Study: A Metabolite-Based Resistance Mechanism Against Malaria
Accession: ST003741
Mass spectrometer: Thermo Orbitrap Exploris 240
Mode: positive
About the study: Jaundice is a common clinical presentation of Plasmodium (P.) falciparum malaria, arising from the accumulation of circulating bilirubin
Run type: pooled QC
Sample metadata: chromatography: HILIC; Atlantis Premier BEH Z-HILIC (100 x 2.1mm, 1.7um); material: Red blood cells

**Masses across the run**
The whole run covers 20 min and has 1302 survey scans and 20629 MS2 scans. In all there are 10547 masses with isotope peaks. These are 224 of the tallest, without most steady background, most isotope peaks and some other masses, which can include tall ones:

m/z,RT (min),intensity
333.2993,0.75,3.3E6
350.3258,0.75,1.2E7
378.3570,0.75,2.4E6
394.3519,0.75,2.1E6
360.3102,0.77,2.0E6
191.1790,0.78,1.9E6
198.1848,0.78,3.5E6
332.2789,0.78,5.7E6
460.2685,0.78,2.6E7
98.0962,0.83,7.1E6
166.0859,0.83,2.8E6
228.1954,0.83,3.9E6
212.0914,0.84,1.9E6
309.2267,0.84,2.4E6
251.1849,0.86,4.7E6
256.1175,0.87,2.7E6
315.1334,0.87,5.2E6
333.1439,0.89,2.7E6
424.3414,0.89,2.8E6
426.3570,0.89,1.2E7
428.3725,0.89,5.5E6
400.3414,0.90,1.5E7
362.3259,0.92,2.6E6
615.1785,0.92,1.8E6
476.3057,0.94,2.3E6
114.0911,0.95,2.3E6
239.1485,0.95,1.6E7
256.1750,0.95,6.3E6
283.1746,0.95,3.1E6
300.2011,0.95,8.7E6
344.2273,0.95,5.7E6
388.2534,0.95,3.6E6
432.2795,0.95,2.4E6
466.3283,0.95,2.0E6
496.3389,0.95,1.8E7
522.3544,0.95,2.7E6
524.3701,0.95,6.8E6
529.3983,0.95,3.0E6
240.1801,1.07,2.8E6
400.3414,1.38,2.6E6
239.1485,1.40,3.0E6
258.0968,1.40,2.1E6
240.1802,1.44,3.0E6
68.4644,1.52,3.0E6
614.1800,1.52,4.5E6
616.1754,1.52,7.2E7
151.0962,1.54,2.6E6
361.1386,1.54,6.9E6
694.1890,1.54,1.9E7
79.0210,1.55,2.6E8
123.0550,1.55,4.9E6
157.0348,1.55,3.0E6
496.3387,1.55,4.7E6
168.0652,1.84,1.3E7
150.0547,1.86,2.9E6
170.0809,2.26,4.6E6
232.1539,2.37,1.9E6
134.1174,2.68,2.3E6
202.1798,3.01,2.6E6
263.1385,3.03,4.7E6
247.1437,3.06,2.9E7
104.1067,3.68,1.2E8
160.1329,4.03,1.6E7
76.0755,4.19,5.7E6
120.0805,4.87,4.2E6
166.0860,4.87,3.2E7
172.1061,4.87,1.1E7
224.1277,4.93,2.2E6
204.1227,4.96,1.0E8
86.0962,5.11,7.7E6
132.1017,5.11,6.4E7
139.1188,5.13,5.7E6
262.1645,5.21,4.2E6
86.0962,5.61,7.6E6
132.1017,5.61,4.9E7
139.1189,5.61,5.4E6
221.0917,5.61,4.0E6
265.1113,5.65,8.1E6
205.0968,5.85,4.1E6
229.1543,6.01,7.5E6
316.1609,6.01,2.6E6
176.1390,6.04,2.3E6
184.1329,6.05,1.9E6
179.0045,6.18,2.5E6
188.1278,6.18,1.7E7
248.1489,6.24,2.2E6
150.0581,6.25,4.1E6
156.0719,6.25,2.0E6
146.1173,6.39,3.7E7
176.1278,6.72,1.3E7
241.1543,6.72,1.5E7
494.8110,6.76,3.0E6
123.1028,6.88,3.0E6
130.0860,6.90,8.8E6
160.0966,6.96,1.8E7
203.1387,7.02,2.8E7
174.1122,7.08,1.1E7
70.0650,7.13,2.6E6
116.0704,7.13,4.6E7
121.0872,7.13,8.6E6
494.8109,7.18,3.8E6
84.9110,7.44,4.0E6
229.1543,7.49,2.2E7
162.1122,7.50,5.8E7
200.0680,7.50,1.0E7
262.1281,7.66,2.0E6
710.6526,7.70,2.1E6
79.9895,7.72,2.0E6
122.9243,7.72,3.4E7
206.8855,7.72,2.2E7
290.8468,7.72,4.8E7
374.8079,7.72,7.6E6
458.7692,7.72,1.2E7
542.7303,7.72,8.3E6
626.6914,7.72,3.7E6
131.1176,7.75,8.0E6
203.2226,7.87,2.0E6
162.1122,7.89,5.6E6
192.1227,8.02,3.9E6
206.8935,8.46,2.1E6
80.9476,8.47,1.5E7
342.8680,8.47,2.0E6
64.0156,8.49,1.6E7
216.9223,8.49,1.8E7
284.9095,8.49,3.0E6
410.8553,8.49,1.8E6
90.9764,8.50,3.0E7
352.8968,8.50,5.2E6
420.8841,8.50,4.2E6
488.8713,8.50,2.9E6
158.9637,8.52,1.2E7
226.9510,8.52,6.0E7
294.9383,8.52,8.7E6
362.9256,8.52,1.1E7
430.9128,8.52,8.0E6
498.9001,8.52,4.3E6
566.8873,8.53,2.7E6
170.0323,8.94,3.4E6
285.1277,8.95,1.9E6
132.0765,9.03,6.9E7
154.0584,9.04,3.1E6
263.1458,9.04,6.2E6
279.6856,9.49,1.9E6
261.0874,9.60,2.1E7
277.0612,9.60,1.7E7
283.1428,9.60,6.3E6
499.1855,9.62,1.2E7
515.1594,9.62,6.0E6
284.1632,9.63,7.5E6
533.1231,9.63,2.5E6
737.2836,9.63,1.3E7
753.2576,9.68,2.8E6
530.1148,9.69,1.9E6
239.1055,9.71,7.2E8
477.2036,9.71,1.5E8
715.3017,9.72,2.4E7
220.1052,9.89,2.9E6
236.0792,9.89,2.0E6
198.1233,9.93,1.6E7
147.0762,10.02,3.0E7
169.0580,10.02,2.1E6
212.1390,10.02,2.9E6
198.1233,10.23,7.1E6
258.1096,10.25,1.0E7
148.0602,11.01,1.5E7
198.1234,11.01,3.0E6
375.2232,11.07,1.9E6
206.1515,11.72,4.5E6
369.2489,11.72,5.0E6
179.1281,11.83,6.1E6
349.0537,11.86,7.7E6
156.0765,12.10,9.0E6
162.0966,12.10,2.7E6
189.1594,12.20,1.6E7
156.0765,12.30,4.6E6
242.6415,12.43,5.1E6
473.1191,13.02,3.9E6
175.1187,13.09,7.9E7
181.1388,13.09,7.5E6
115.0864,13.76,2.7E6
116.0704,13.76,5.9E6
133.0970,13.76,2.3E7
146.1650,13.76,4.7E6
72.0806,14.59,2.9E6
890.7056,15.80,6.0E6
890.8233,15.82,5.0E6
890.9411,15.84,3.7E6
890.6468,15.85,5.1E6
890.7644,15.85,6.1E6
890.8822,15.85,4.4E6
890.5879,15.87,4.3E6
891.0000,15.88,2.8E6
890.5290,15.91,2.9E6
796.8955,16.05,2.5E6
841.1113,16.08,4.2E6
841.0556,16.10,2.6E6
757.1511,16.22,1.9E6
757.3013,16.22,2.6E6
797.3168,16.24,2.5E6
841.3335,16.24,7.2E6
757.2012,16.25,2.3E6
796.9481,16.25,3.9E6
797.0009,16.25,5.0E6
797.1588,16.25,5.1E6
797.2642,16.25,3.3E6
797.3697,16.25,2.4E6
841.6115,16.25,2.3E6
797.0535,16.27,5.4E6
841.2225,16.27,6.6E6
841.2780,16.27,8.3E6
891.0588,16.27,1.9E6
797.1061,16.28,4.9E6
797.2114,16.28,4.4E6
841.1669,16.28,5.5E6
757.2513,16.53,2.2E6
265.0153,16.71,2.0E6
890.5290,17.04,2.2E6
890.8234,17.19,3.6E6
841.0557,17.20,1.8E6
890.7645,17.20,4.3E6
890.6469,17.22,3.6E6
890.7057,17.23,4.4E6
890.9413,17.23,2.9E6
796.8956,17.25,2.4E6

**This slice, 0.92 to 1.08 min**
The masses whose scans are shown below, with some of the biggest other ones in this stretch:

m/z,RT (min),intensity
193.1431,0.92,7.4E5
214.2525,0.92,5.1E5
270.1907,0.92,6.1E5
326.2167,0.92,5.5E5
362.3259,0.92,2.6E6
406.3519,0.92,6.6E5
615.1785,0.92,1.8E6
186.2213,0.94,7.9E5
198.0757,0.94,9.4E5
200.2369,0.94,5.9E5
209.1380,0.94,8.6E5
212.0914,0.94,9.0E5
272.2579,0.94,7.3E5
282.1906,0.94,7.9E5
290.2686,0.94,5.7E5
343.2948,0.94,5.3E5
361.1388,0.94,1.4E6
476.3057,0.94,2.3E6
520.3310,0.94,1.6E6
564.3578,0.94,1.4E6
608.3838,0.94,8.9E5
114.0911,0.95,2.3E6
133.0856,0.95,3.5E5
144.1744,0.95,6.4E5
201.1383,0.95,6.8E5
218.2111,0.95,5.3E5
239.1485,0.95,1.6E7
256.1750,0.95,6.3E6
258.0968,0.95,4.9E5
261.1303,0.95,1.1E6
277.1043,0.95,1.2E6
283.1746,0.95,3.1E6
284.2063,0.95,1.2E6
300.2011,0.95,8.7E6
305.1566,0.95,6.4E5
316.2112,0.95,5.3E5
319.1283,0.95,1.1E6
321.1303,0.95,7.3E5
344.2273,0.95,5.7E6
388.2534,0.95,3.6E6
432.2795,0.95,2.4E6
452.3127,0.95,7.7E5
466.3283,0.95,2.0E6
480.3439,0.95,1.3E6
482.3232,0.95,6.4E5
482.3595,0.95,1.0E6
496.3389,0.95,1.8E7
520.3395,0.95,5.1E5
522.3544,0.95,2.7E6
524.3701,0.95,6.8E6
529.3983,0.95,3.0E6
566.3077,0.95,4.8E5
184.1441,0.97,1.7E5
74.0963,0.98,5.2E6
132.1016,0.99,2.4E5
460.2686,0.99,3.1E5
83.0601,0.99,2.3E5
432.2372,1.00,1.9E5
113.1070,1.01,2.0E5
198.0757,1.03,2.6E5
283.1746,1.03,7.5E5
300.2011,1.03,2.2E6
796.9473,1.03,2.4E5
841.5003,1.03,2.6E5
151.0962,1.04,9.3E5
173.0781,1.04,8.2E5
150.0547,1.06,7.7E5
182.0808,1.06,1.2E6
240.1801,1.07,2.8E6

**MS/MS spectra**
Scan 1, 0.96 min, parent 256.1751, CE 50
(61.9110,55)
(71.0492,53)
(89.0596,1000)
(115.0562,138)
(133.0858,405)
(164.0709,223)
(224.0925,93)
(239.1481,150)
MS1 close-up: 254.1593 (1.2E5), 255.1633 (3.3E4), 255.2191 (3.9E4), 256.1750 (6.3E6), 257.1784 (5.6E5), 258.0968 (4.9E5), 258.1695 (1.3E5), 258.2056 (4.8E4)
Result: [M+NH4]+ of C10H22O6, probably pentaethylene glycol, OCCOCCOCCOCCOCCO. Estimated probability 0.86. Likely class: Organooxygen compounds.
Structure candidates for C10H22O6 [M+NH4]+, most likely first: 0.86 pentaethylene glycol, OCCOCCOCCOCCOCCO; 0.14 not listed
Peak assignments: 239.1481 = C10H23O6+; 133.0858 = C6H13O3+ (*CCOCCOCCO); 89.0596 = C4H9O2+ (*CCOCCO); 71.0492 = C4H7O+

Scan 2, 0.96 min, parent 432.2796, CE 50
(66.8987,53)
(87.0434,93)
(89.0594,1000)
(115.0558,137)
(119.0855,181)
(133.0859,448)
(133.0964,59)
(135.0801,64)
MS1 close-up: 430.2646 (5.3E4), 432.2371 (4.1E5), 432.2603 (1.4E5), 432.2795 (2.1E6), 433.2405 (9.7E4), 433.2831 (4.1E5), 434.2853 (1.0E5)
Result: [M+NH4]+ of C18H38O10, probably Nonaethylene glycol, OCCOCCOCCOCCOCCOCCOCCOCCOCCO. Estimated probability 0.89. Likely class: Organooxygen compounds.
Structure candidates for C18H38O10 [M+NH4]+, most likely first: 0.89 Nonaethylene glycol, OCCOCCOCCOCCOCCOCCOCCOCCOCCO; 0.11 not listed
Peak assignments: 135.0801 = C9H11O+; 133.0859 = C6H13O3+ (*CCOCCOCCO); 119.0855 = C9H11+; 89.0594 = C4H9O2+ (*CCOCCO); 87.0434 = C4H7O2+

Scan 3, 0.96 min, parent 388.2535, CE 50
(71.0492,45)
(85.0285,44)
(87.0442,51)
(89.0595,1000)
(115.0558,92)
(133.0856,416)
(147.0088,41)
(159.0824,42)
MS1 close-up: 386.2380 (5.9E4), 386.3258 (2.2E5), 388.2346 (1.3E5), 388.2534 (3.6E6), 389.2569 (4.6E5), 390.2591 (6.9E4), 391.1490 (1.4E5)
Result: [M+NH4]+ of C16H34O9, probably Octaethylene glycol, OCCOCCOCCOCCOCCOCCOCCOCCO. Estimated probability 0.89. Likely class: Organooxygen compounds.
Structure candidates for C16H34O9 [M+NH4]+, most likely first: 0.89 Octaethylene glycol, OCCOCCOCCOCCOCCOCCOCCOCCO; 0.11 not listed
Peak assignments: 133.0856 = C6H13O3+ (*CCOCCOCCO); 89.0595 = C4H9O2+ (*CCOCCO); 87.0442 = C4H7O2+; 85.0285 = C4H5O2+; 71.0492 = C4H7O+

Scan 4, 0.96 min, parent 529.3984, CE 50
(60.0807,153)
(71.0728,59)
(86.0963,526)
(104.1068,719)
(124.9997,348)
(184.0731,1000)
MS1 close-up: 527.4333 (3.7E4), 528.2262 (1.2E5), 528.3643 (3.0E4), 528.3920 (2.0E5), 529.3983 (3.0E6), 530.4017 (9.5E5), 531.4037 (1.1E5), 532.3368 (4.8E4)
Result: By mass alone: 104.1068 C5H14NO+, 86.0963 C5H12N+, 60.0807 C3H10N+. Possible markers: 104.1068 (choline).

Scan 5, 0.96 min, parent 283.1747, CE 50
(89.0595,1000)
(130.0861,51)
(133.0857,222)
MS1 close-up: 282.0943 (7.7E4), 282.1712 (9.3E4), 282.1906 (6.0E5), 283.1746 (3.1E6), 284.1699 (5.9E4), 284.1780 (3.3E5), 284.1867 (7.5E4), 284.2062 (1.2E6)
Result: [M+H]+ of C12H26O7, probably Hexaethylene glycol, OCCOCCOCCOCCOCCOCCO. Estimated probability 0.81. Likely class: Organooxygen compounds.
Structure candidates for C12H26O7 [M+H]+, most likely first: 0.81 Hexaethylene glycol, OCCOCCOCCOCCOCCOCCO; 0.19 not listed
Peak assignments: 133.0857 = C6H13O3+ (*CCOCCOCCO); 89.0595 = C4H9O2+ (*CCOCCO)

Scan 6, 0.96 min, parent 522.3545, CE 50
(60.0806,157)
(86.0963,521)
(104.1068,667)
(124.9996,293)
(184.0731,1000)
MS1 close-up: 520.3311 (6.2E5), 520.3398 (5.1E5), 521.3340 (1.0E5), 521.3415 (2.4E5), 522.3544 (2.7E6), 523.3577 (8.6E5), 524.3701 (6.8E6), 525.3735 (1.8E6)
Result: LPC 18:1, C26H52NO7P, [M+H]+; lysophosphatidylcholine by its class-specific fragments.
Peak assignments: 184.0731 = C5H15NO4P+; 124.9996 = C2H6O4P+; 104.1068 = C5H14NO+; 86.0963 = C5H12N+; 60.0806 = C3H10N+

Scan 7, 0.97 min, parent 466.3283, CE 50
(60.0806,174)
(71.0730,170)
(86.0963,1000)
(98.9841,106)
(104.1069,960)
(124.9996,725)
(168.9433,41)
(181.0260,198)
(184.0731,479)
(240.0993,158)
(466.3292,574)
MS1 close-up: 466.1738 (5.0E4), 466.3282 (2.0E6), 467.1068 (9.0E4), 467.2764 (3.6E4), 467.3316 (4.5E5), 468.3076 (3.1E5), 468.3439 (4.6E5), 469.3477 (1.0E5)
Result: [M+H]+ of LPC O-15:1, C23H48NO6P. Estimated probability 0.99.
Peak assignments: 466.3292 = C23H49NO6P+ (precursor); 240.0993 = C8H19NO5P+; 184.0731 = C5H15NO4P+; 181.0260 = C5H10O5P+; 124.9996 = C2H6O4P+; 104.1069 = C5H14NO+; 98.9841 = H4O4P+; 86.0963 = C5H12N+; 60.0806 = C3H10N+

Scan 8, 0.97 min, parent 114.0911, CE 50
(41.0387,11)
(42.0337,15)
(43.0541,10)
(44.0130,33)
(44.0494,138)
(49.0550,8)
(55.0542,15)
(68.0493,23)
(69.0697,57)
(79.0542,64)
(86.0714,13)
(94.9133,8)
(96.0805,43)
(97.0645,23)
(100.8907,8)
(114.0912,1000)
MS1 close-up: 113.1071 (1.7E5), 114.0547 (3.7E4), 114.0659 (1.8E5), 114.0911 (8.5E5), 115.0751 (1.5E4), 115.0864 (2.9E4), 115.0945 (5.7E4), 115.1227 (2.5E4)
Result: [M+H]+ of C6H11NO, probably Caprolactam, OC1=NCCCCC1. Estimated probability 0.80. Likely class: Lactams.
Structure candidates for C6H11NO [M+H]+, most likely first: 0.80 Caprolactam, OC1=NCCCCC1; 0.09 Cyclohexanone oxime, ON=C1CCCCC1; 0.11 not listed
Peak assignments: 114.0912 = C6H12NO+ (precursor); 97.0645 = C6H9O+; 96.0805 = C6H10N+; 79.0542 = C6H7+; 69.0697 = C5H9+; 68.0493 = C4H6N+; 55.0542 = C4H7+; 44.0494 = C2H6N+; 44.0130 = CH2NO+; 43.0541 = C3H7+; 42.0337 = C2H4N+; 41.0387 = C3H5+

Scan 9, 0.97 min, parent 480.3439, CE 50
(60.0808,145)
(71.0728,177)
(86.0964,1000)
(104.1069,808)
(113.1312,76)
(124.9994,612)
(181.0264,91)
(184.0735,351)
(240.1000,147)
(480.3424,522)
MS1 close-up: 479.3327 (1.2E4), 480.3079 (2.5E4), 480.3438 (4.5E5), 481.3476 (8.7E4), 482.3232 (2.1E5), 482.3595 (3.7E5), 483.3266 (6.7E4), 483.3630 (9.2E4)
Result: Composition C24H51NO6P+; not identified further. Estimated probability 1.00. Likely class: Glycerophospholipids.
Peak assignments: 480.3424 = C24H51NO6P+ (precursor); 240.1000 = C8H19NO5P+; 184.0735 = C5H15NO4P+; 181.0264 = C5H10O5P+; 124.9994 = C2H6O4P+; 104.1069 = C5H14NO+; 86.0964 = C5H12N+; 60.0808 = C3H10N+

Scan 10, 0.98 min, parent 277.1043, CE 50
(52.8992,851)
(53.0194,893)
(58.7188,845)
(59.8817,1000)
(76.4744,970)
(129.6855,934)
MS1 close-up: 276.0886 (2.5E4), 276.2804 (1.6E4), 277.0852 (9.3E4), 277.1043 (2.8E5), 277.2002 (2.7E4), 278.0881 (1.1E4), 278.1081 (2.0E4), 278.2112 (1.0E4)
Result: Comes out with scan 1, and the two masses fit one molecule, C10H22O6, as [M+NH4]+ there and [M+K]+ here. The ion is then C10H22KO6+.

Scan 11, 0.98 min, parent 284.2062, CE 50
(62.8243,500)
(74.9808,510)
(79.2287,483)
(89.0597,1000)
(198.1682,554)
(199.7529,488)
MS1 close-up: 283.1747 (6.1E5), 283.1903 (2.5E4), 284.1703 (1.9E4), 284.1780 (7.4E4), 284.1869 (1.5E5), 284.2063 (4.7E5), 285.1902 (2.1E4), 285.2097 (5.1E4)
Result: Composition C12H30NO6+; not identified further. A better scan would help confirm this. Some main peaks are unassigned, so the spectrum may be mixed.

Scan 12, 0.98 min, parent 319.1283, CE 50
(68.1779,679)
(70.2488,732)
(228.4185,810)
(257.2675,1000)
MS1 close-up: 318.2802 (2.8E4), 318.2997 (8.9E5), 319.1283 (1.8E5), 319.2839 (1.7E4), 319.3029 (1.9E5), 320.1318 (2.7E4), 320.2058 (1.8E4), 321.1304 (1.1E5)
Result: Composition C16H19N2O5+; not identified further. A better scan would help confirm this. Some main peaks are unassigned, so the spectrum may be mixed. The spectrum may be mixed.

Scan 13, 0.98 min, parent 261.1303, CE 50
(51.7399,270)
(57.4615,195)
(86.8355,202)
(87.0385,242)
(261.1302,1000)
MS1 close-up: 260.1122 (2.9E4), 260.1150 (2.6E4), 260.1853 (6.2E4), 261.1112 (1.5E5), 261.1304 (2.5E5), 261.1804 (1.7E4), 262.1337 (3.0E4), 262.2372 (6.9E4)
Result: Elutes with scan 1, and together they fit one molecule, C10H22O6, as [M+NH4]+ there and [M+Na]+ here. That would make the ion C10H22NaO6+.

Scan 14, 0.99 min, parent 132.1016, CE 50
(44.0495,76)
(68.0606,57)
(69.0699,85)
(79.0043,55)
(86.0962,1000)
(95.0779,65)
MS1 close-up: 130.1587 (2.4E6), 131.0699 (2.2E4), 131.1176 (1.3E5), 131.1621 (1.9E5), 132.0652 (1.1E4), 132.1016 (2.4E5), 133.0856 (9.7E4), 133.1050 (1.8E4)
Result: Likely Leucine, CC(C)CC(N)C(=O)O or a close isomer (C6H13NO2, [M+H]+). Estimated probability 0.77.
Structure candidates for C6H13NO2 [M+H]+, most likely first: 0.40 Leucine, CC(C)CC(N)C(=O)O; 0.60 not listed
Peak assignments: 86.0962 = C5H12N+; 69.0699 = C5H9+; 44.0495 = C2H6N+

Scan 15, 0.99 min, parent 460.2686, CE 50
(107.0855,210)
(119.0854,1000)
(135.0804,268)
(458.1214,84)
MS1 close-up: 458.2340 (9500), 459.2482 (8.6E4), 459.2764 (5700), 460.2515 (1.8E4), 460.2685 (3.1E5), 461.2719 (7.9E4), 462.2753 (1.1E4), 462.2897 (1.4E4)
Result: Ion formula probably C26H38NO6+. A better scan would help confirm this. Estimated probability 0.70.
Peak assignments: 135.0804 = C9H11O+; 119.0854 = C9H11+; 107.0855 = C8H11+

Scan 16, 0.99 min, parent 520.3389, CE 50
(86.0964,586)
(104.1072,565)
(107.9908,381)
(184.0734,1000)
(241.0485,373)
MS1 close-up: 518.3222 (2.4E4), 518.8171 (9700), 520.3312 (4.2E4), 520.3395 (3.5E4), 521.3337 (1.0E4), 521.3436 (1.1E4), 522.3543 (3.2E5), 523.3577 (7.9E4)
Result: Composition C26H51NO7P+; not identified further. Estimated probability 1.00. Likely class: Glycerophospholipids.
Peak assignments: 184.0734 = C5H15NO4P+; 104.1072 = C5H14NO+; 86.0964 = C5H12N+

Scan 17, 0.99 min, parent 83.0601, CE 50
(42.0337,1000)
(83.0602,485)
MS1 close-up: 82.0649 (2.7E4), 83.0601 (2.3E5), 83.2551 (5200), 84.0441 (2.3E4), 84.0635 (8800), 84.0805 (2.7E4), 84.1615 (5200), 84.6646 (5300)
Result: Composition C4H7N2+; not identified further. A better scan would help confirm this. Estimated probability 0.97.
Peak assignments: 83.0602 = C4H7N2+ (precursor); 42.0337 = C2H4N+

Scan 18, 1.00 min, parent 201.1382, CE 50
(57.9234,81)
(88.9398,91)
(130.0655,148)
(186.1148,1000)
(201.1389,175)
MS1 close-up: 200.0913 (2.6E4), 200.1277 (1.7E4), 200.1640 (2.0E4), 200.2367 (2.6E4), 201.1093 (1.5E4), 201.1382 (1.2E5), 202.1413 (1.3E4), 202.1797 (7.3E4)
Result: Composition C13H17N2+; not identified further. Estimated probability 0.99.
Peak assignments: 201.1389 = C13H17N2+ (precursor); 186.1148 = C12H14N2+•; 130.0655 = C9H8N+

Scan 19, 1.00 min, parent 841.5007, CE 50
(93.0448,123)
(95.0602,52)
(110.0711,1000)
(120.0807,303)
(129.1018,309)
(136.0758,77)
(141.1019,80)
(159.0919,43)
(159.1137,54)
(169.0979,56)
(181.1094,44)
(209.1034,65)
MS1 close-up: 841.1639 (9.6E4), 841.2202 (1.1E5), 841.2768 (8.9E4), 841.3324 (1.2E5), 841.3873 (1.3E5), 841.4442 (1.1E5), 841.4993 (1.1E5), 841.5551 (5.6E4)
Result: By mass alone: 141.1019 C7H13N2O+, 136.0758 C8H10NO+, 129.1018 C6H13N2O+, 120.0807 C8H10N+, 110.0711 C5H8N3+, 95.0602 C5H7N2+, 93.0448 C5H5N2+. Possible markers: 120.0807 (phenylalanine immonium), 110.0711 (histidine immonium). The spectrum may be mixed.

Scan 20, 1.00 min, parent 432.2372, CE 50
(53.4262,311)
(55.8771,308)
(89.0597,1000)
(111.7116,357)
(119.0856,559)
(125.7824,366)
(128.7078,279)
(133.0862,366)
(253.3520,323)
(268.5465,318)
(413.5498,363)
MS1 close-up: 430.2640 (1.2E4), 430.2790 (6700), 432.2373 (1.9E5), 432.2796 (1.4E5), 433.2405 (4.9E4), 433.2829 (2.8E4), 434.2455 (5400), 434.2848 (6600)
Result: Ion formula probably C24H34NO6+. Some main peaks are unassigned, so the spectrum may be mixed.

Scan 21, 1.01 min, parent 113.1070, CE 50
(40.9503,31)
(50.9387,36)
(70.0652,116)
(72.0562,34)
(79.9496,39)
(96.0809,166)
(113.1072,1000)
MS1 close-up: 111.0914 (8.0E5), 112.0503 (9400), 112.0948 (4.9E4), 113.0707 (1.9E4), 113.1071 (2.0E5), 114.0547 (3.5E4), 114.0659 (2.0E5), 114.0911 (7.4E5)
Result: Composition C6H13N2+; not identified further. A better scan would help confirm this. Estimated probability 0.98.
Structure candidates for C6H12N2 [M+H]+, most likely first: 0.10 2,4,5-trimethyl-2,3-dihydro-1H-imidazole, CC1=C(C)NC(C)N1; 0.09 5,6-dimethyl-1,2,3,6-tetrahydropyrazine, CC1=NCCNC1C; 0.06 1,2,3,6,7,8-hexahydro-1,4-diazocine, C1=NCCNCCC1; 0.03 1-[(2R)-pyrrolidin-2-yl]ethanimine, CC(=N)C1CCCN1; 0.72 not listed
Peak assignments: 113.1072 = C6H13N2+ (precursor); 96.0809 = C6H10N+; 70.0652 = C4H8N+

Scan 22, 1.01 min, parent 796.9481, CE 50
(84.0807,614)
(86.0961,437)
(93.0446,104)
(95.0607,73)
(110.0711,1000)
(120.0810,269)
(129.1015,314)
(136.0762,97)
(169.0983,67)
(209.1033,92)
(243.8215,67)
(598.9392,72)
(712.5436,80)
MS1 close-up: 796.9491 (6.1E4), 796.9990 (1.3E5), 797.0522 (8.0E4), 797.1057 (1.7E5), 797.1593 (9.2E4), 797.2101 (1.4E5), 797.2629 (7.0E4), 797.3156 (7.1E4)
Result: By mass alone: 120.0810 C8H10N+, 110.0711 C5H8N3+, 95.0607 C5H7N2+, 93.0446 C5H5N2+, 86.0961 C5H12N+, 84.0807 C5H10N+. Possible markers: 120.0810 (phenylalanine immonium), 110.0711 (histidine immonium), 86.0961 (leucine or isoleucine immonium). The spectrum may be mixed.

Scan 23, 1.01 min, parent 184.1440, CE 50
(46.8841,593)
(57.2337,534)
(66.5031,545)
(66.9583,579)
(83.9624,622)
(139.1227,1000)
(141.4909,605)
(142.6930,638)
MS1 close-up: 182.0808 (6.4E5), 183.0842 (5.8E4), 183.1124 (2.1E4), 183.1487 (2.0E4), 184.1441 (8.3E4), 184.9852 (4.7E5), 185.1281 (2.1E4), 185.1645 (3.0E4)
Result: Ion formula probably C9H18N3O+. A better scan would help confirm this. Some main peaks are unassigned, so the spectrum may be mixed.

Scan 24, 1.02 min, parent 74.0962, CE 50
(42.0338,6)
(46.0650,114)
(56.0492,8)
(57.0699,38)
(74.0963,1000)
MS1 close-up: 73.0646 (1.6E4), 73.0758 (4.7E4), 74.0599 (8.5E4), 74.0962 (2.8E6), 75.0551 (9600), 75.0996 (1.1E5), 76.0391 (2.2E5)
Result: Composition C4H12N+; not identified further. Estimated probability 1.00. Likely class: Organonitrogen compounds.
Peak assignments: 74.0963 = C4H12N+ (precursor); 57.0699 = C4H9+; 46.0650 = C2H8N+

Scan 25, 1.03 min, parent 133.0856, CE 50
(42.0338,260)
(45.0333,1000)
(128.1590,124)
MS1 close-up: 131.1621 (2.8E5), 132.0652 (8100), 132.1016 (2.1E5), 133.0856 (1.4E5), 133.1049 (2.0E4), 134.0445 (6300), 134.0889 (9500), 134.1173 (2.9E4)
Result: Comes out with scan 1, which has this ion among its fragments, so it may be a piece broken off in the ion source. Going by this scan only: Composition C6H13O3+; not identified further. Possibly formed in the source. Estimated probability 0.98.
Peak assignments: 45.0333 = C2H5O+

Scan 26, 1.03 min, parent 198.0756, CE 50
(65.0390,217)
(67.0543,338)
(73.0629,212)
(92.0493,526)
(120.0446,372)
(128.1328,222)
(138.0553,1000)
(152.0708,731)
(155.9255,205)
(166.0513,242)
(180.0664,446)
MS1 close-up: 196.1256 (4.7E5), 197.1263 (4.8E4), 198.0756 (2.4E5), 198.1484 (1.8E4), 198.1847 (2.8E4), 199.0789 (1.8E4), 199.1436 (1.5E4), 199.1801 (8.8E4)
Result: Likely formula C9H11NO4 ([M+H]+, ion C9H12NO4+). Estimated probability 0.92.
Peak assignments: 180.0664 = C9H10NO3+; 152.0708 = C8H10NO2+; 138.0553 = C7H8NO2+; 120.0446 = C7H6NO+; 92.0493 = C6H6N+; 67.0543 = C5H7+; 65.0390 = C5H5+

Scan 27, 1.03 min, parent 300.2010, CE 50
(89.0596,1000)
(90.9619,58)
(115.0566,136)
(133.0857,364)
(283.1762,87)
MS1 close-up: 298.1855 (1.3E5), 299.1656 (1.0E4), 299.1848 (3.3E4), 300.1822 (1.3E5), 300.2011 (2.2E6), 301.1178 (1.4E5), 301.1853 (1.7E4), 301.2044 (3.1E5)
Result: Tentatively Hexaethylene glycol, OCCOCCOCCOCCOCCOCCO or a related isomer (C12H26O7, [M+NH4]+). Estimated probability 0.52.
Structure candidates for C12H26O7 [M+NH4]+, most likely first: 0.43 Hexaethylene glycol, OCCOCCOCCOCCOCCOCCO; 0.57 not listed
Peak assignments: 133.0857 = C6H13O3+; 89.0596 = C4H9O2+

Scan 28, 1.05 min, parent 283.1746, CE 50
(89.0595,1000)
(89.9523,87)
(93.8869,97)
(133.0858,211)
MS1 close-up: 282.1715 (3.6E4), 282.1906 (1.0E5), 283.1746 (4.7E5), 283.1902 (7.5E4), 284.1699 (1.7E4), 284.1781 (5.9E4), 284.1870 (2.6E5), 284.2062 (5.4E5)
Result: [M+H]+ of C12H26O7, probably Hexaethylene glycol, OCCOCCOCCOCCOCCOCCO. Estimated probability 0.72.
Structure candidates for C12H26O7 [M+H]+, most likely first: 0.72 Hexaethylene glycol, OCCOCCOCCOCCOCCOCCO; 0.28 not listed
Peak assignments: 133.0858 = C6H13O3+ (*CCOCCOCCO); 89.0595 = C4H9O2+ (*CCOCCO)

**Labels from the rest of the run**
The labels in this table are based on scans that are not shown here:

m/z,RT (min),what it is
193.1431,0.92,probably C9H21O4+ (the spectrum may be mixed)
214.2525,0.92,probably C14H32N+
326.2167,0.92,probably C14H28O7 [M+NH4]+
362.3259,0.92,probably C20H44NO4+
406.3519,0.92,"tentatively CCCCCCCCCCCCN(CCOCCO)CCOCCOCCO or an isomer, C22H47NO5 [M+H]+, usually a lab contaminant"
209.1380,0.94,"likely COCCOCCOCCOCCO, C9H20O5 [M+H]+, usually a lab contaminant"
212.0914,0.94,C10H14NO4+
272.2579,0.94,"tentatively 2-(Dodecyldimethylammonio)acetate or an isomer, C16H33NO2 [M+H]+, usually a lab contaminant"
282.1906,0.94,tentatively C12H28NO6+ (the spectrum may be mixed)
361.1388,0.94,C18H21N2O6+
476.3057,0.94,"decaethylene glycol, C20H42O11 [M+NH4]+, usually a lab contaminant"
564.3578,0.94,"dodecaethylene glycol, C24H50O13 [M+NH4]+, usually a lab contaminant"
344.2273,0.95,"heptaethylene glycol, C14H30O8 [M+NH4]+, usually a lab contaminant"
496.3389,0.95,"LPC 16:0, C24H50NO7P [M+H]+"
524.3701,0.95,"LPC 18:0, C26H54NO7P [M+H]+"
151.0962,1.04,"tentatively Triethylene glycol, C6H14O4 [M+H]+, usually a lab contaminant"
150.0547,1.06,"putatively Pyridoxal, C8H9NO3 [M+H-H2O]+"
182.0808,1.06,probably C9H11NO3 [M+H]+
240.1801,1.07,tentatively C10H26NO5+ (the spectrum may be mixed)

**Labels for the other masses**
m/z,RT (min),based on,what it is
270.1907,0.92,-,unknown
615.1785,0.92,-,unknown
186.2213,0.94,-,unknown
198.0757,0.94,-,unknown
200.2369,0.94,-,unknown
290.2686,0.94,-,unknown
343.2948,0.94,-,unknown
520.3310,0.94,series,"likely an ethoxylated polymer, in a series with steps of C2H4O"
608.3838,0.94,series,"likely an ethoxylated polymer, in a series with steps of C2H4O"
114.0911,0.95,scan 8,"likely Caprolactam, C6H11NO [M+H]+, usually a lab contaminant"
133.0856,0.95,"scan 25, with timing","C6H13O3+, probably an in-source fragment of the molecule that gives 256.1750 (likely pentaethylene glycol), usually a lab contaminant"
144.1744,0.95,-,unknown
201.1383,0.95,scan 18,C13H17N2+
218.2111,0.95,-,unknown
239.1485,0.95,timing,"probably [M+H]+ of the molecule that gives 256.1750 (likely pentaethylene glycol), usually a lab contaminant"
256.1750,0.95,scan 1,"likely pentaethylene glycol, C10H22O6 [M+NH4]+, usually a lab contaminant"
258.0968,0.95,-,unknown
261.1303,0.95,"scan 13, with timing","probably [M+Na]+ of the molecule that gives 256.1750 (likely pentaethylene glycol), usually a lab contaminant"
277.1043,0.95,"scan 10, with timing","probably [M+K]+ of the molecule that gives 256.1750 (likely pentaethylene glycol), usually a lab contaminant"
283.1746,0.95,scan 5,"likely Hexaethylene glycol, C12H26O7 [M+H]+, usually a lab contaminant"
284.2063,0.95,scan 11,probably C12H30NO6+ (the spectrum may be mixed)
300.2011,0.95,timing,"probably [M+NH4]+ of the molecule that gives 283.1746 (likely Hexaethylene glycol), usually a lab contaminant"
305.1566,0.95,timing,"probably [M+Na]+ of the molecule that gives 283.1746 (likely Hexaethylene glycol), usually a lab contaminant"
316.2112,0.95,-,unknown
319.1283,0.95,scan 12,probably C16H19N2O5+ (the spectrum may be mixed)
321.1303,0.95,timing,"probably [M+K]+ of the molecule that gives 283.1746 (likely Hexaethylene glycol), usually a lab contaminant"
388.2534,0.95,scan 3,"likely Octaethylene glycol, C16H34O9 [M+NH4]+, usually a lab contaminant"
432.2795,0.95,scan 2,"likely Nonaethylene glycol, C18H38O10 [M+NH4]+, usually a lab contaminant"
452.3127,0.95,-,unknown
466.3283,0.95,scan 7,"LPC O-15:1, C23H48NO6P [M+H]+"
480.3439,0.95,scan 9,C24H51NO6P+
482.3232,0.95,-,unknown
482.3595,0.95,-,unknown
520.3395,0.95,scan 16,C26H51NO7P+
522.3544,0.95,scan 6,"LPC 18:1, C26H52NO7P [M+H]+"
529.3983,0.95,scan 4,unknown
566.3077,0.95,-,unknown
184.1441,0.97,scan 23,tentatively C9H18N3O+ (the spectrum may be mixed)
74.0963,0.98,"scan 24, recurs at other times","C4H12N+ (perhaps background, or a peak's tail)"
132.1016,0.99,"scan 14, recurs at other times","likely Leucine or an isomer, C6H13NO2 [M+H]+ (perhaps background, or a peak's tail)"
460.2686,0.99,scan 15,tentatively C26H38NO6+
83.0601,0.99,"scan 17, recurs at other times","probably C4H7N2+ (perhaps background, or a peak's tail)"
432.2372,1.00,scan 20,tentatively C24H34NO6+ (the spectrum may be mixed)
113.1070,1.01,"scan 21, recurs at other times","probably C6H13N2+ (perhaps background, or a peak's tail)"
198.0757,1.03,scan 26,probably C9H11NO4 [M+H]+
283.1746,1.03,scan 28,"likely Hexaethylene glycol, C12H26O7 [M+H]+, usually a lab contaminant"
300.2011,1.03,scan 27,"tentatively Hexaethylene glycol or an isomer, C12H26O7 [M+NH4]+, usually a lab contaminant"
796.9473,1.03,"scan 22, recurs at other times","unknown (perhaps background, or a peak's tail)"
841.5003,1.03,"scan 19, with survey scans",probably an isotope peak of 841.1659
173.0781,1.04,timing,"probably [M+Na]+ of the molecule that gives 151.0962 (tentatively Triethylene glycol), usually a lab contaminant"

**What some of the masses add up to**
- At 0.95 min, 5 masses probably come from one molecule, likely pentaethylene glycol (C10H22O6), usually a lab contaminant: 256.1750 [M+NH4]+, 239.1485 [M+H]+, 261.1303 [M+Na]+, 277.1043 [M+K]+ and 133.0856 fragment.
- At 0.95 min, 4 masses probably come from one molecule, likely Hexaethylene glycol (C12H26O7), usually a lab contaminant: 283.1746 [M+H]+, 305.1566 [M+Na]+, 300.2011 [M+NH4]+ and 321.1303 [M+K]+.
- At 1.04 min, 2 masses probably come from one molecule, tentatively Triethylene glycol (C6H14O4), usually a lab contaminant: 151.0962 [M+H]+ and 173.0781 [M+Na]+.